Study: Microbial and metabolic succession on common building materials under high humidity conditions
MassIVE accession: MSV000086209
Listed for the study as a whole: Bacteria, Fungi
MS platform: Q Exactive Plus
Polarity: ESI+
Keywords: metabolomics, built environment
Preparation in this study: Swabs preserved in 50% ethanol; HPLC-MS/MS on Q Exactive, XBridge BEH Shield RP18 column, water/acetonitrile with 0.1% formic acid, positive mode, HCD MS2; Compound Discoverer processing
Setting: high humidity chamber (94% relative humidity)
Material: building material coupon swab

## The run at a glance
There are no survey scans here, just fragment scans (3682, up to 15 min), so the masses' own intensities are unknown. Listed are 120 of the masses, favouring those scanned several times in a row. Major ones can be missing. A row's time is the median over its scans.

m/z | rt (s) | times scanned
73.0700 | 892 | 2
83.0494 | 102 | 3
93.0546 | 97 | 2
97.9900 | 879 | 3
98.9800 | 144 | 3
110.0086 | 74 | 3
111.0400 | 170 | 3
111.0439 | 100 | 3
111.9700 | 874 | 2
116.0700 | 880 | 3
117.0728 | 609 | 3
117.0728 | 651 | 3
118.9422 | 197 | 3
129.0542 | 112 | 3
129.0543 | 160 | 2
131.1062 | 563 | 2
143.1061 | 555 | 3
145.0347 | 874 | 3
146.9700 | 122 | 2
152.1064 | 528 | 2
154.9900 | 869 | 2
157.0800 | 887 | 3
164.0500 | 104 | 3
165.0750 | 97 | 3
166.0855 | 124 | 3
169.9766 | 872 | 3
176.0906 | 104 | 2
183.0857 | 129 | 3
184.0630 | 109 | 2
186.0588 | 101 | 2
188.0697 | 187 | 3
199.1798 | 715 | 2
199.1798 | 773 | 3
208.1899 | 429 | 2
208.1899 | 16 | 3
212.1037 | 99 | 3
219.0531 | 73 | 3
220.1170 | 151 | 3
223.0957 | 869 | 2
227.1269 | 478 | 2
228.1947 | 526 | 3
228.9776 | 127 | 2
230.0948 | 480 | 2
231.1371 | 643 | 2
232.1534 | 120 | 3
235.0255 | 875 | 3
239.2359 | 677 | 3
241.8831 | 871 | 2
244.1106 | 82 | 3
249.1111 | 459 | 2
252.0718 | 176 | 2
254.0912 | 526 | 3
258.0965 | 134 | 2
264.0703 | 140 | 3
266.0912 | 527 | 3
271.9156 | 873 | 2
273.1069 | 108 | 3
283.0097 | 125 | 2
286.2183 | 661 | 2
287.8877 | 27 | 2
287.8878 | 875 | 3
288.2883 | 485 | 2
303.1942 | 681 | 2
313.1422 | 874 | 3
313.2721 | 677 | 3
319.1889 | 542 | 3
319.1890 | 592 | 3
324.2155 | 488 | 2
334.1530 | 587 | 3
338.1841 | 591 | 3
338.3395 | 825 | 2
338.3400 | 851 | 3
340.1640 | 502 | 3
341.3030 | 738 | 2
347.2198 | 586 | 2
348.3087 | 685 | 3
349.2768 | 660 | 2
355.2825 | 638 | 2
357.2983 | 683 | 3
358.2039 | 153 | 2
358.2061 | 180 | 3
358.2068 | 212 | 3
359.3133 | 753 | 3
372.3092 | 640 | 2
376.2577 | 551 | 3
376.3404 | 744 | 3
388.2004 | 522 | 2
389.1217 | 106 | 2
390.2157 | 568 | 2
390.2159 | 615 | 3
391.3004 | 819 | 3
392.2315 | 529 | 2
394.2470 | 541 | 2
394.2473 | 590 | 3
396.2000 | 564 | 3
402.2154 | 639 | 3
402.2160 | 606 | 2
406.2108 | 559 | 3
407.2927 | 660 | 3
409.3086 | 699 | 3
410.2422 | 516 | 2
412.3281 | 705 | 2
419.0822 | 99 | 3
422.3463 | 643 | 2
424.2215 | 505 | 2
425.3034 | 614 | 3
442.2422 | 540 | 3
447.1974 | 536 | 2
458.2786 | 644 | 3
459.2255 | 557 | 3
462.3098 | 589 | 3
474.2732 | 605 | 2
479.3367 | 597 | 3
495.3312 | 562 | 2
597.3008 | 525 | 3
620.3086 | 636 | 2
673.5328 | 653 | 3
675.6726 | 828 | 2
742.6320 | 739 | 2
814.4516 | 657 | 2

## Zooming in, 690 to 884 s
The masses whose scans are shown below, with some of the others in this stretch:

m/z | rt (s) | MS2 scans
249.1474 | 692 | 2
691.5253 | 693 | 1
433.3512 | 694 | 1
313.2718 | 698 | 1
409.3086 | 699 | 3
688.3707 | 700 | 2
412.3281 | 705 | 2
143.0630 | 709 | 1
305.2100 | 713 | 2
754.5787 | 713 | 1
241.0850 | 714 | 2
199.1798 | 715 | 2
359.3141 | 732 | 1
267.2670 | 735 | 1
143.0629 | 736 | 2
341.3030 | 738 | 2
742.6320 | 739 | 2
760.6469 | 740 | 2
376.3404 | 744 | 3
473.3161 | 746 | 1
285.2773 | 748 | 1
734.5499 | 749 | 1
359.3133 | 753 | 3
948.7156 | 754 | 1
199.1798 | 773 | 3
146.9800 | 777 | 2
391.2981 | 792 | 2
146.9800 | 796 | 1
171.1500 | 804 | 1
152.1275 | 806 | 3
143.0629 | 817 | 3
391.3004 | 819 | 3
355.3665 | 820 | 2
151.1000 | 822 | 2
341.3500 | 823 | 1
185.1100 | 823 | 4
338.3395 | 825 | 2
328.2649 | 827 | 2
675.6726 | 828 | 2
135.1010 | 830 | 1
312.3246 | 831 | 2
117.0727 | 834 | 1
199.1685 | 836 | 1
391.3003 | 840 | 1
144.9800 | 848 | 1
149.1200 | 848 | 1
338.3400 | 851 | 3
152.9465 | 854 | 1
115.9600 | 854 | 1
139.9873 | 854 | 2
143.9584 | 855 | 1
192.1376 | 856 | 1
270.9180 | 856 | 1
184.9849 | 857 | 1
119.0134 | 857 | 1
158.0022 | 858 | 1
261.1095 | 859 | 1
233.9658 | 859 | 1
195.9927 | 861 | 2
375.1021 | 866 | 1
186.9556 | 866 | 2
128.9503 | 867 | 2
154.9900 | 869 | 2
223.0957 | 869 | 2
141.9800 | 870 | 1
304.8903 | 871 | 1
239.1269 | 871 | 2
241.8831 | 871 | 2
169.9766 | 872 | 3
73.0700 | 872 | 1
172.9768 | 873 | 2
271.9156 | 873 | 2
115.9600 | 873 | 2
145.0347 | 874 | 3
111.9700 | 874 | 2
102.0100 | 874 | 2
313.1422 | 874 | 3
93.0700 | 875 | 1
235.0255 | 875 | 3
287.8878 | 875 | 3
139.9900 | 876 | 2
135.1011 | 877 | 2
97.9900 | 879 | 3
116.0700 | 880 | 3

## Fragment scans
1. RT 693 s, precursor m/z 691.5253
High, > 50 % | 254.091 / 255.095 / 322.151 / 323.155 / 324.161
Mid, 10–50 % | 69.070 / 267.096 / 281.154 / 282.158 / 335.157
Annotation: Small ions: 69.070 C5H9+.

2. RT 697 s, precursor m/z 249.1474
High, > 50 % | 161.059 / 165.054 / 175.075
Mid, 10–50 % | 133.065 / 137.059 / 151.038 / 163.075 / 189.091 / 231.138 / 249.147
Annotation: The ion is C15H21O3+. (p = 1.00).
Assigned peaks:
  m/z 249.147 C15H21O3+ (precursor)
  m/z 231.138 C15H19O2+
  m/z 189.091 C12H13O2+
  m/z 175.075 C11H11O2+
  m/z 165.054 C9H9O3+
  m/z 163.075 C10H11O2+
  m/z 161.059 C10H9O2+
  m/z 151.038 C8H7O3+
  m/z 137.059 C8H9O2+
  m/z 133.065 C9H9O+

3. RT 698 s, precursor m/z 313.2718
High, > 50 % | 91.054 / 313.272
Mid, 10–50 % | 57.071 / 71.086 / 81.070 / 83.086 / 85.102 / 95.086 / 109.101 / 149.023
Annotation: The ion is C19H37O3+. (p = 1.00).
Assigned peaks:
  m/z 313.272 C19H37O3+ (precursor)
  m/z 109.101 C8H13+
  m/z 95.086 C7H11+
  m/z 91.054 C7H7+
  m/z 85.102 C6H13+
  m/z 83.086 C6H11+
  m/z 81.070 C6H9+
  m/z 71.086 C5H11+
  m/z 57.071 C4H9+

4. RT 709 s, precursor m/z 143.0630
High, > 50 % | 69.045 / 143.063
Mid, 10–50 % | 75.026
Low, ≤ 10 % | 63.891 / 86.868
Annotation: Ion C6H11N2S+, likely [M+H]+ of C6H10N2S; structure open. (p = 0.96).
Ranked candidates for C6H10N2S [M+H]+:
  3-imidazol-1-ylpropane-1-thiol, SCCCn1ccnc1: 0.22
  1-imidazol-1-ylpropane-2-thiol, CC(S)Cn1ccnc1: 0.03
  other: 0.75
Assigned peaks:
  m/z 143.063 C6H11N2S+ (precursor)
  m/z 75.026 C3H7S+
  m/z 69.045 C3H5N2+

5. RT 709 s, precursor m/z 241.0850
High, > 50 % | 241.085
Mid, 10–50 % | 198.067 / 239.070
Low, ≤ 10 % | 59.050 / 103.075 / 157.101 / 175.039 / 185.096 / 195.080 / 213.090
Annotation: Ion C15H13O3+, likely [M+H]+ of C15H12O3; structure open. (p = 0.81).
Assigned peaks:
  m/z 241.085 C15H13O3+ (precursor)
  m/z 213.090 C14H13O2+
  m/z 198.067 C13H10O2+•
  m/z 195.080 C14H11O+
  m/z 185.096 C13H13O+
  m/z 175.039 C10H7O3+
  m/z 157.101 C12H13+
  m/z 59.050 C3H7O+

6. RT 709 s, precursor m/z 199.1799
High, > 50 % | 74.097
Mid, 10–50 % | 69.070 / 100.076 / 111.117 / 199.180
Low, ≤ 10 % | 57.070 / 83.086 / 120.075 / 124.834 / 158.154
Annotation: Ion C11H23N2O+, likely [M+H]+ of C11H22N2O; structure open. (p = 0.89).
Ranked candidates for C11H22N2O [M+H]+:
  3-cyclohexyl-1,1-diethylurea, CCN(CC)C(=O)NC1CCCCC1: 0.21
  other: 0.79
Assigned peaks:
  m/z 199.180 C11H23N2O+ (precursor)
  m/z 158.154 C9H20NO+
  m/z 111.117 C8H15+
  m/z 100.076 C5H10NO+
  m/z 83.086 C6H11+
  m/z 74.097 C4H12N+
  m/z 69.070 C5H9+
  m/z 57.070 C4H9+

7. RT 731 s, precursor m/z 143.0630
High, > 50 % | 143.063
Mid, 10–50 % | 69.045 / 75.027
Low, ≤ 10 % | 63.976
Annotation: Ion C6H11N2S+, likely [M+H]+ of C6H10N2S; structure open. (p = 0.90).
Ranked candidates for C6H10N2S [M+H]+:
  3-imidazol-1-ylpropane-1-thiol, SCCCn1ccnc1: 0.24
  2-pyrazol-1-ylpropane-2-thiol, CC(C)(S)n1cccn1: 0.06
  1-imidazol-1-ylpropane-2-thiol, CC(S)Cn1ccnc1: 0.05
  other: 0.65
Assigned peaks:
  m/z 143.063 C6H11N2S+ (precursor)
  m/z 75.027 C3H7S+
  m/z 69.045 C3H5N2+

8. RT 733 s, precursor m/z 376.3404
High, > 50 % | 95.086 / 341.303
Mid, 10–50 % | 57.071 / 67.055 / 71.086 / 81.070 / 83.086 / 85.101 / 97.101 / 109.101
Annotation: Lipid MG 18:0 (C21H42O4, [M+NH4]+), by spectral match.
Assigned peaks:
  m/z 109.101 C8H13+
  m/z 97.101 C7H13+
  m/z 95.086 C7H11+
  m/z 85.101 C6H13+
  m/z 83.086 C6H11+
  m/z 81.070 C6H9+
  m/z 71.086 C5H11+

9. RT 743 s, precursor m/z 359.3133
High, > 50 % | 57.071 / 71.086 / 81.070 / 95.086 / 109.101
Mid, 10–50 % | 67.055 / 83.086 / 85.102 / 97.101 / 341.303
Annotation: Lipid MG 18:0 (C21H42O4, [M+H]+), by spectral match.
Assigned peaks:
  m/z 109.101 C8H13+
  m/z 97.101 C7H13+
  m/z 95.086 C7H11+
  m/z 85.102 C6H13+
  m/z 83.086 C6H11+
  m/z 81.070 C6H9+
  m/z 71.086 C5H11+
  m/z 67.055 C5H7+
  m/z 57.071 C4H9+

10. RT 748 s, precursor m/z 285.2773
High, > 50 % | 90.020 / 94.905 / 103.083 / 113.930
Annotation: Tentative composition C18H37O2+.

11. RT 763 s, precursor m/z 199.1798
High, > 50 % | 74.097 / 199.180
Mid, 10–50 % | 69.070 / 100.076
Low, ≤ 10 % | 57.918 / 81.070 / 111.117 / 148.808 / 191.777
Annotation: Ion C11H23N2O+, likely [M+H]+ of C11H22N2O; structure open. (p = 0.89).
Ranked candidates for C11H22N2O [M+H]+:
  3-cyclohexyl-1,1-diethylurea, CCN(CC)C(=O)NC1CCCCC1: 0.22
  other: 0.78
Assigned peaks:
  m/z 199.180 C11H23N2O+ (precursor)
  m/z 111.117 C8H15+
  m/z 100.076 C5H10NO+
  m/z 81.070 C6H9+
  m/z 74.097 C4H12N+
  m/z 69.070 C5H9+

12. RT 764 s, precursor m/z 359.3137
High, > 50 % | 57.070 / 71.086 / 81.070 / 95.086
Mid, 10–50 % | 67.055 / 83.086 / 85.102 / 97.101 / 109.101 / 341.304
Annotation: [M+H]+ of MG 18:0, C21H42O4; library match, given at the level the spectrum supports.
Assigned peaks:
  m/z 341.304 C21H41O3+
  m/z 109.101 C8H13+
  m/z 97.101 C7H13+
  m/z 95.086 C7H11+
  m/z 85.102 C6H13+
  m/z 83.086 C6H11+
  m/z 81.070 C6H9+
  m/z 71.086 C5H11+
  m/z 67.055 C5H7+
  m/z 57.070 C4H9+

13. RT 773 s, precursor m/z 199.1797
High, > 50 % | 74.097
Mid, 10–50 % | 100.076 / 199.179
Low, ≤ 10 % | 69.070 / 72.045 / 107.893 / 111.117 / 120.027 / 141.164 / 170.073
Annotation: Ion C11H23N2O+, likely [M+H]+ of C11H22N2O; structure open. (p = 0.94).
Ranked candidates for C11H22N2O [M+H]+:
  3-cyclohexyl-1,1-diethylurea, CCN(CC)C(=O)NC1CCCCC1: 0.20
  other: 0.80
Assigned peaks:
  m/z 199.179 C11H23N2O+ (precursor)
  m/z 141.164 C10H21+
  m/z 111.117 C8H15+
  m/z 100.076 C5H10NO+
  m/z 74.097 C4H12N+
  m/z 72.045 C3H6NO+
  m/z 69.070 C5H9+

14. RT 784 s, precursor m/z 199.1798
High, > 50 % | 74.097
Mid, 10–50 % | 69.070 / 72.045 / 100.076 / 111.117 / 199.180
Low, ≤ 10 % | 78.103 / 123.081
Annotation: Tentative composition C11H23N2O+. (p = 0.81).
Ranked candidates for C11H22N2O [M+H]+:
  N-(2,2,6,6-tetramethylpiperidin-4-yl)acetamide, CC(=O)NC1CC(C)(C)NC(C)(C)C1: 0.14
  3-cyclohexyl-1,1-diethylurea, CCN(CC)C(=O)NC1CCCCC1: 0.05
  other: 0.81
Assigned peaks:
  m/z 199.180 C11H23N2O+ (precursor)
  m/z 111.117 C8H15+
  m/z 100.076 C5H10NO+
  m/z 74.097 C4H12N+
  m/z 72.045 C3H6NO+
  m/z 69.070 C5H9+

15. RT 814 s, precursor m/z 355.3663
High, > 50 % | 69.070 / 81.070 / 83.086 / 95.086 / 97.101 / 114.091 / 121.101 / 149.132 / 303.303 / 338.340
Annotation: Tentatively the lipid FA 22:1 amide (C22H43NO, [M+NH4]+). (p = 0.60).
Assigned peaks:
  m/z 149.132 C11H17+
  m/z 121.101 C9H13+
  m/z 114.091 C6H12NO+
  m/z 97.101 C7H13+
  m/z 95.086 C7H11+
  m/z 83.086 C6H11+
  m/z 81.070 C6H9+
  m/z 69.070 C5H9+

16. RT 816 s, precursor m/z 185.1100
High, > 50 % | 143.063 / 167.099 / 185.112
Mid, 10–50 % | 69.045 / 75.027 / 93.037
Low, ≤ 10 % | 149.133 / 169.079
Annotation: Neutral losses: H2O to 167.099, C3H6 to 143.063. Small ions: 69.045 C3H5N2+.

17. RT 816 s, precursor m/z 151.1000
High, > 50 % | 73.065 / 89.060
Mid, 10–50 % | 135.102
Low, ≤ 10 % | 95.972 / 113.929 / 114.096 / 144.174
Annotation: Unknown.

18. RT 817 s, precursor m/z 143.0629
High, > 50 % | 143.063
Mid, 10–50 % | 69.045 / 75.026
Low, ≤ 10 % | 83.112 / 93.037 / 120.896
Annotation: Ion C6H11N2S+, likely [M+H]+ of C6H10N2S; structure open. A better scan would help confirm this. (p = 0.88).
Ranked candidates for C6H10N2S [M+H]+:
  3-imidazol-1-ylpropane-1-thiol, SCCCn1ccnc1: 0.23
  1-imidazol-1-ylpropane-2-thiol, CC(S)Cn1ccnc1: 0.07
  2-pyrazol-1-ylpropane-2-thiol, CC(C)(S)n1cccn1: 0.05
  3-pyrazol-1-ylpropane-1-thiol, SCCCn1cccn1: 0.04
  other: 0.61
Assigned peaks:
  m/z 143.063 C6H11N2S+ (precursor)
  m/z 75.026 C3H7S+
  m/z 69.045 C3H5N2+

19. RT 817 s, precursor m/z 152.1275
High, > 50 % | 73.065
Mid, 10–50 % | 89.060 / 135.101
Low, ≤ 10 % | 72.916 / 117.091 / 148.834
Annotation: Likely 2-(2-Ethoxyethoxy)ethanol, CCOCCOCCO (C6H14O3, [M+NH4]+). (p = 0.81).
Ranked candidates for C6H14O3 [M+NH4]+:
  2-(2-Ethoxyethoxy)ethanol, CCOCCOCCO: 0.81
  other: 0.19
Assigned peaks:
  m/z 135.101 C6H15O3+
  m/z 117.091 C6H13O2+
  m/z 89.060 C4H9O2+
  m/z 73.065 C4H9O+ from *CCOCC

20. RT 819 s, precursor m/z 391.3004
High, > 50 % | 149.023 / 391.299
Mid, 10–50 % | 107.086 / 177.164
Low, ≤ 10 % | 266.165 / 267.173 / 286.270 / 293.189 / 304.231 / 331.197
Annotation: Small ions: 107.086 C8H11+.

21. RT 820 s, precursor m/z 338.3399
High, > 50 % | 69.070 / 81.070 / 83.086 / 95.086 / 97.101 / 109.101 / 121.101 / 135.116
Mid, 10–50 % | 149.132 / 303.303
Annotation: The ion is C22H44NO+. (p = 1.00). Likely class: Fatty Acyls. Possibly formed in the source.
Assigned peaks:
  m/z 149.132 C11H17+
  m/z 135.116 C10H15+
  m/z 121.101 C9H13+
  m/z 109.101 C8H13+
  m/z 97.101 C7H13+
  m/z 95.086 C7H11+
  m/z 83.086 C6H11+
  m/z 81.070 C6H9+
  m/z 69.070 C5H9+

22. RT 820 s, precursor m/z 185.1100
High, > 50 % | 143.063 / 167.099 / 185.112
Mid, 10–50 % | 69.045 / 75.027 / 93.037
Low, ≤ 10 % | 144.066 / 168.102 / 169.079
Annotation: Neutral losses: H2O to 167.099, C3H6 to 143.063. Small ions: 69.045 C3H5N2+.

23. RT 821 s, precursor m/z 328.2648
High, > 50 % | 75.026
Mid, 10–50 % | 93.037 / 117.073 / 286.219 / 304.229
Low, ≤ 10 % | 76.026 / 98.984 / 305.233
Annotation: Neutral losses: C3H6 to 286.219. Formula candidates: C19H38NOS+, score 0.30.

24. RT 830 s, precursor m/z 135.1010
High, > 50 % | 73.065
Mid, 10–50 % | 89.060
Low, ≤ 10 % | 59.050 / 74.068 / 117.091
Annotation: The ion is C6H15O3+. (p = 1.00).
Assigned peaks:
  m/z 89.060 C4H9O2+
  m/z 73.065 C4H9O+

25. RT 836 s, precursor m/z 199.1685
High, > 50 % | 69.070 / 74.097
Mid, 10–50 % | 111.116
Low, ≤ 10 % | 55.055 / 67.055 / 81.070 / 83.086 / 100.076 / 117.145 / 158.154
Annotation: Ion C12H23O2+, likely [M+H]+ of C12H22O2; structure open. (p = 0.96).
Assigned peaks:
  m/z 111.116 C8H15+
  m/z 83.086 C6H11+
  m/z 81.070 C6H9+
  m/z 69.070 C5H9+
  m/z 67.055 C5H7+
  m/z 55.055 C4H7+

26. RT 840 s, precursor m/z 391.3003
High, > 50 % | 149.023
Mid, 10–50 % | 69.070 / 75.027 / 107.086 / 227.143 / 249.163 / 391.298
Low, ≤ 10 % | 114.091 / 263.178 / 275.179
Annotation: Small ions: 114.091 C6H12NO+, 107.086 C8H11+, 69.070 C5H9+.

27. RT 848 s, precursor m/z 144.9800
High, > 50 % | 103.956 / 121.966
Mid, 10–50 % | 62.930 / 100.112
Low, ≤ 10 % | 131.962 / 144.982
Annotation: Likely inorganic or metal-containing ion. (p = 0.80)

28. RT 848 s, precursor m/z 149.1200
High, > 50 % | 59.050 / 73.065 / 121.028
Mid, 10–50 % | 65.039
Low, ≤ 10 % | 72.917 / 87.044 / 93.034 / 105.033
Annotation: Unassigned.

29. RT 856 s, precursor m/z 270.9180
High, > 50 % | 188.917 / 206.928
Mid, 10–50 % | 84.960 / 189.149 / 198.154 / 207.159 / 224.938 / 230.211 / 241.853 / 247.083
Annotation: Likely inorganic or metal-containing ion. (p = 0.65)

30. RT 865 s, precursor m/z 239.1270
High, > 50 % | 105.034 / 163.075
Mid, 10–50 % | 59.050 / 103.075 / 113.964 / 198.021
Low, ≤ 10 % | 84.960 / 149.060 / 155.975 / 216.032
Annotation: Ion C13H19O4+, likely [M+H]+ of C13H18O4; structure open. (p = 0.95).
Ranked candidates for C13H18O4 [M+H]+:
  2-[2-(2-methoxyethoxy)ethoxy]-1-phenylethanone, COCCOCCOCC(=O)c1ccccc1: 0.14
  1-(2-hydroxypropoxy)propan-2-yl benzoate, CC(O)COCC(C)OC(=O)c1ccccc1: 0.09
  other: 0.77
Assigned peaks:
  m/z 163.075 C10H11O2+
  m/z 149.060 C9H9O2+
  m/z 105.034 C7H5O+
  m/z 103.075 C5H11O2+
  m/z 59.050 C3H7O+

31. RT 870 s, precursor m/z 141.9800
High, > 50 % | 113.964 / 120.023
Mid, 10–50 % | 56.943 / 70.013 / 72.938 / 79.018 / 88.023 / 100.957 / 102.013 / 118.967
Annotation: Likely inorganic or metal-containing ion. A better scan would help confirm this. (p = 0.78)

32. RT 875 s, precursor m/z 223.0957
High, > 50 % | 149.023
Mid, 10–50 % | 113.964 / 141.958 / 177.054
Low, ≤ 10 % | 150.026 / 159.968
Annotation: Best structure, with high confidence: Diethyl phthalate, CCOC(=O)c1ccccc1C(=O)OCC (C12H14O4, [M+H]+). (p = 0.95). Likely class: Benzene and substituted derivatives.
Ranked candidates for C12H14O4 [M+H]+:
  Diethyl phthalate, CCOC(=O)c1ccccc1C(=O)OCC: 0.95
  other: 0.05
Assigned peaks:
  m/z 177.054 C10H9O3+
  m/z 149.023 C8H5O3+

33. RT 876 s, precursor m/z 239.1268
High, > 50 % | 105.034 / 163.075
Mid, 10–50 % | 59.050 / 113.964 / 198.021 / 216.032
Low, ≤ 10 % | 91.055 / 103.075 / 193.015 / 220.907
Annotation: Ion C13H19O4+, likely [M+H]+ of C13H18O4; structure open. (p = 0.96).
Ranked candidates for C13H18O4 [M+H]+:
  2-[2-(2-methoxyethoxy)ethoxy]-1-phenylethanone, COCCOCCOCC(=O)c1ccccc1: 0.14
  1-(2-hydroxypropoxy)propan-2-yl benzoate, CC(O)COCC(C)OC(=O)c1ccccc1: 0.09
  other: 0.77
Assigned peaks:
  m/z 163.075 C10H11O2+
  m/z 105.034 C7H5O+
  m/z 103.075 C5H11O2+
  m/z 91.055 C7H7+
  m/z 59.050 C3H7O+

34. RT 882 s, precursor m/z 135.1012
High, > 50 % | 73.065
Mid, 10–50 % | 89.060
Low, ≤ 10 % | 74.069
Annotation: The ion is C6H15O3+. (p = 1.00).
Assigned peaks:
  m/z 89.060 C4H9O2+
  m/z 73.065 C4H9O+

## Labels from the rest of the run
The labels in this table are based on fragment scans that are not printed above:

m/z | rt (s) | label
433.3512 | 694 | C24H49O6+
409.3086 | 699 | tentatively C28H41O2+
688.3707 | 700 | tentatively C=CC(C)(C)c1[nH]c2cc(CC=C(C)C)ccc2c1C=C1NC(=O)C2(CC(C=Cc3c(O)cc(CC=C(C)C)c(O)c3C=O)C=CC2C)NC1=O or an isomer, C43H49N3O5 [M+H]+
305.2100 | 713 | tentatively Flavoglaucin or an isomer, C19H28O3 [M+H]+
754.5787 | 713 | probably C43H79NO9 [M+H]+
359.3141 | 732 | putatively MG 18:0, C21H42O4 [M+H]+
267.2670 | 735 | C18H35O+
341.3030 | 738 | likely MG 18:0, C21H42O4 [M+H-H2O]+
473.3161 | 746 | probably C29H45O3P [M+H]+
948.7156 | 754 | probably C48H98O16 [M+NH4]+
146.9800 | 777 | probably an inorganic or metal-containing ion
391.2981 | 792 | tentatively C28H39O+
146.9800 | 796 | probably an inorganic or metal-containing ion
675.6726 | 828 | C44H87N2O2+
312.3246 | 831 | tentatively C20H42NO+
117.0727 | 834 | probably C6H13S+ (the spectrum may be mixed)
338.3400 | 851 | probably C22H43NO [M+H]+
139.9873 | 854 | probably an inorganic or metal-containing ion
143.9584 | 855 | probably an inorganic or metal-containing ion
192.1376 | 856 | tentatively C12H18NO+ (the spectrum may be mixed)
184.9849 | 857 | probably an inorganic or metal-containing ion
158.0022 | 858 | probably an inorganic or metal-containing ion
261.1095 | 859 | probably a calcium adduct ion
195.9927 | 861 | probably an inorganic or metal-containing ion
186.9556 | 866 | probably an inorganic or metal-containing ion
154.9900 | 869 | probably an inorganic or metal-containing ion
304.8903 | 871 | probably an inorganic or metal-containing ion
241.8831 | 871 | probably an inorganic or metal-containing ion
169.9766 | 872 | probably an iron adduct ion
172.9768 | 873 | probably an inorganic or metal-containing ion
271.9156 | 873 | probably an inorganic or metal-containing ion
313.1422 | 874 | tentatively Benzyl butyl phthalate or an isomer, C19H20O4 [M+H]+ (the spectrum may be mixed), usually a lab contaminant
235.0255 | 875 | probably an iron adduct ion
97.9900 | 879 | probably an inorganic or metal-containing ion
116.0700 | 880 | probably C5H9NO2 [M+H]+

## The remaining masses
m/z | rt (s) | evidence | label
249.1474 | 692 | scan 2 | C15H21O3+
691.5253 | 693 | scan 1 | not assigned
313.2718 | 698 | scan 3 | C19H37O3+
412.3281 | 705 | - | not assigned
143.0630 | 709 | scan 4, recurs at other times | probably C6H10N2S [M+H]+ (perhaps background, or a peak's tail)
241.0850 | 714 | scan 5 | probably C15H12O3 [M+H]+
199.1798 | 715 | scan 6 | probably C11H22N2O [M+H]+
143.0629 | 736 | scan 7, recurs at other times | probably C6H10N2S [M+H]+ (perhaps background, or a peak's tail)
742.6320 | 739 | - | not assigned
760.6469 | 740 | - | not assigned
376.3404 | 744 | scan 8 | putatively MG 18:0, C21H42O4 [M+NH4]+
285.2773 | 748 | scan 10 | tentatively C18H37O2+
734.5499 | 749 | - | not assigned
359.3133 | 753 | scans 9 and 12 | putatively MG 18:0, C21H42O4 [M+H]+
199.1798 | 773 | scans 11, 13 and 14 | probably C11H22N2O [M+H]+
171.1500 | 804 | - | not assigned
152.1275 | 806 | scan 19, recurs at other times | likely 2-(2-Ethoxyethoxy)ethanol, C6H14O3 [M+NH4]+, usually a lab contaminant (perhaps background, or a peak's tail)
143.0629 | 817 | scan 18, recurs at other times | probably C6H10N2S [M+H]+ (perhaps background, or a peak's tail)
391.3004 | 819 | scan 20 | not assigned
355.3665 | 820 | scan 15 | tentatively FA 22:1 amide, C22H43NO [M+NH4]+, usually a lab contaminant
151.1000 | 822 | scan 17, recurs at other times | not assigned (perhaps background, or a peak's tail)
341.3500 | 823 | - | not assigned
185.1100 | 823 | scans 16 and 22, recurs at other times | not assigned (perhaps background, or a peak's tail)
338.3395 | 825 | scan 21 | C22H44NO+
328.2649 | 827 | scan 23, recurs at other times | not assigned (perhaps background, or a peak's tail)
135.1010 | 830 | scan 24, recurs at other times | C6H15O3+ (perhaps background, or a peak's tail)
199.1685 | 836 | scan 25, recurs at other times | probably C12H22O2 [M+H]+ (perhaps background, or a peak's tail)
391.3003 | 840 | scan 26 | not assigned
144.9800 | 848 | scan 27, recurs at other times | probably an inorganic or metal-containing ion (perhaps background, or a peak's tail)
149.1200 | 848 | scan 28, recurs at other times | not assigned (perhaps background, or a peak's tail)
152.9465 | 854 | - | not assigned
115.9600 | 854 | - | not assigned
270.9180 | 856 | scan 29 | probably an inorganic or metal-containing ion
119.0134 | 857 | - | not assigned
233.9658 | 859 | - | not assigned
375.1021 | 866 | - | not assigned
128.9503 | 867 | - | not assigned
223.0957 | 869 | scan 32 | Diethyl phthalate, C12H14O4 [M+H]+, usually a lab contaminant
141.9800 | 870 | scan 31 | probably an inorganic or metal-containing ion
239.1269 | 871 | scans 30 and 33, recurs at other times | probably C13H18O4 [M+H]+ (perhaps background, or a peak's tail)
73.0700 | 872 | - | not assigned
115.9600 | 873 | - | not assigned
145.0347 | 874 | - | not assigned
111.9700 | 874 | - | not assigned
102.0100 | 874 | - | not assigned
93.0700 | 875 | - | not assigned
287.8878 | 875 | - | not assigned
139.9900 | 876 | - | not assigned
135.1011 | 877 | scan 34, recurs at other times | C6H15O3+ (perhaps background, or a peak's tail)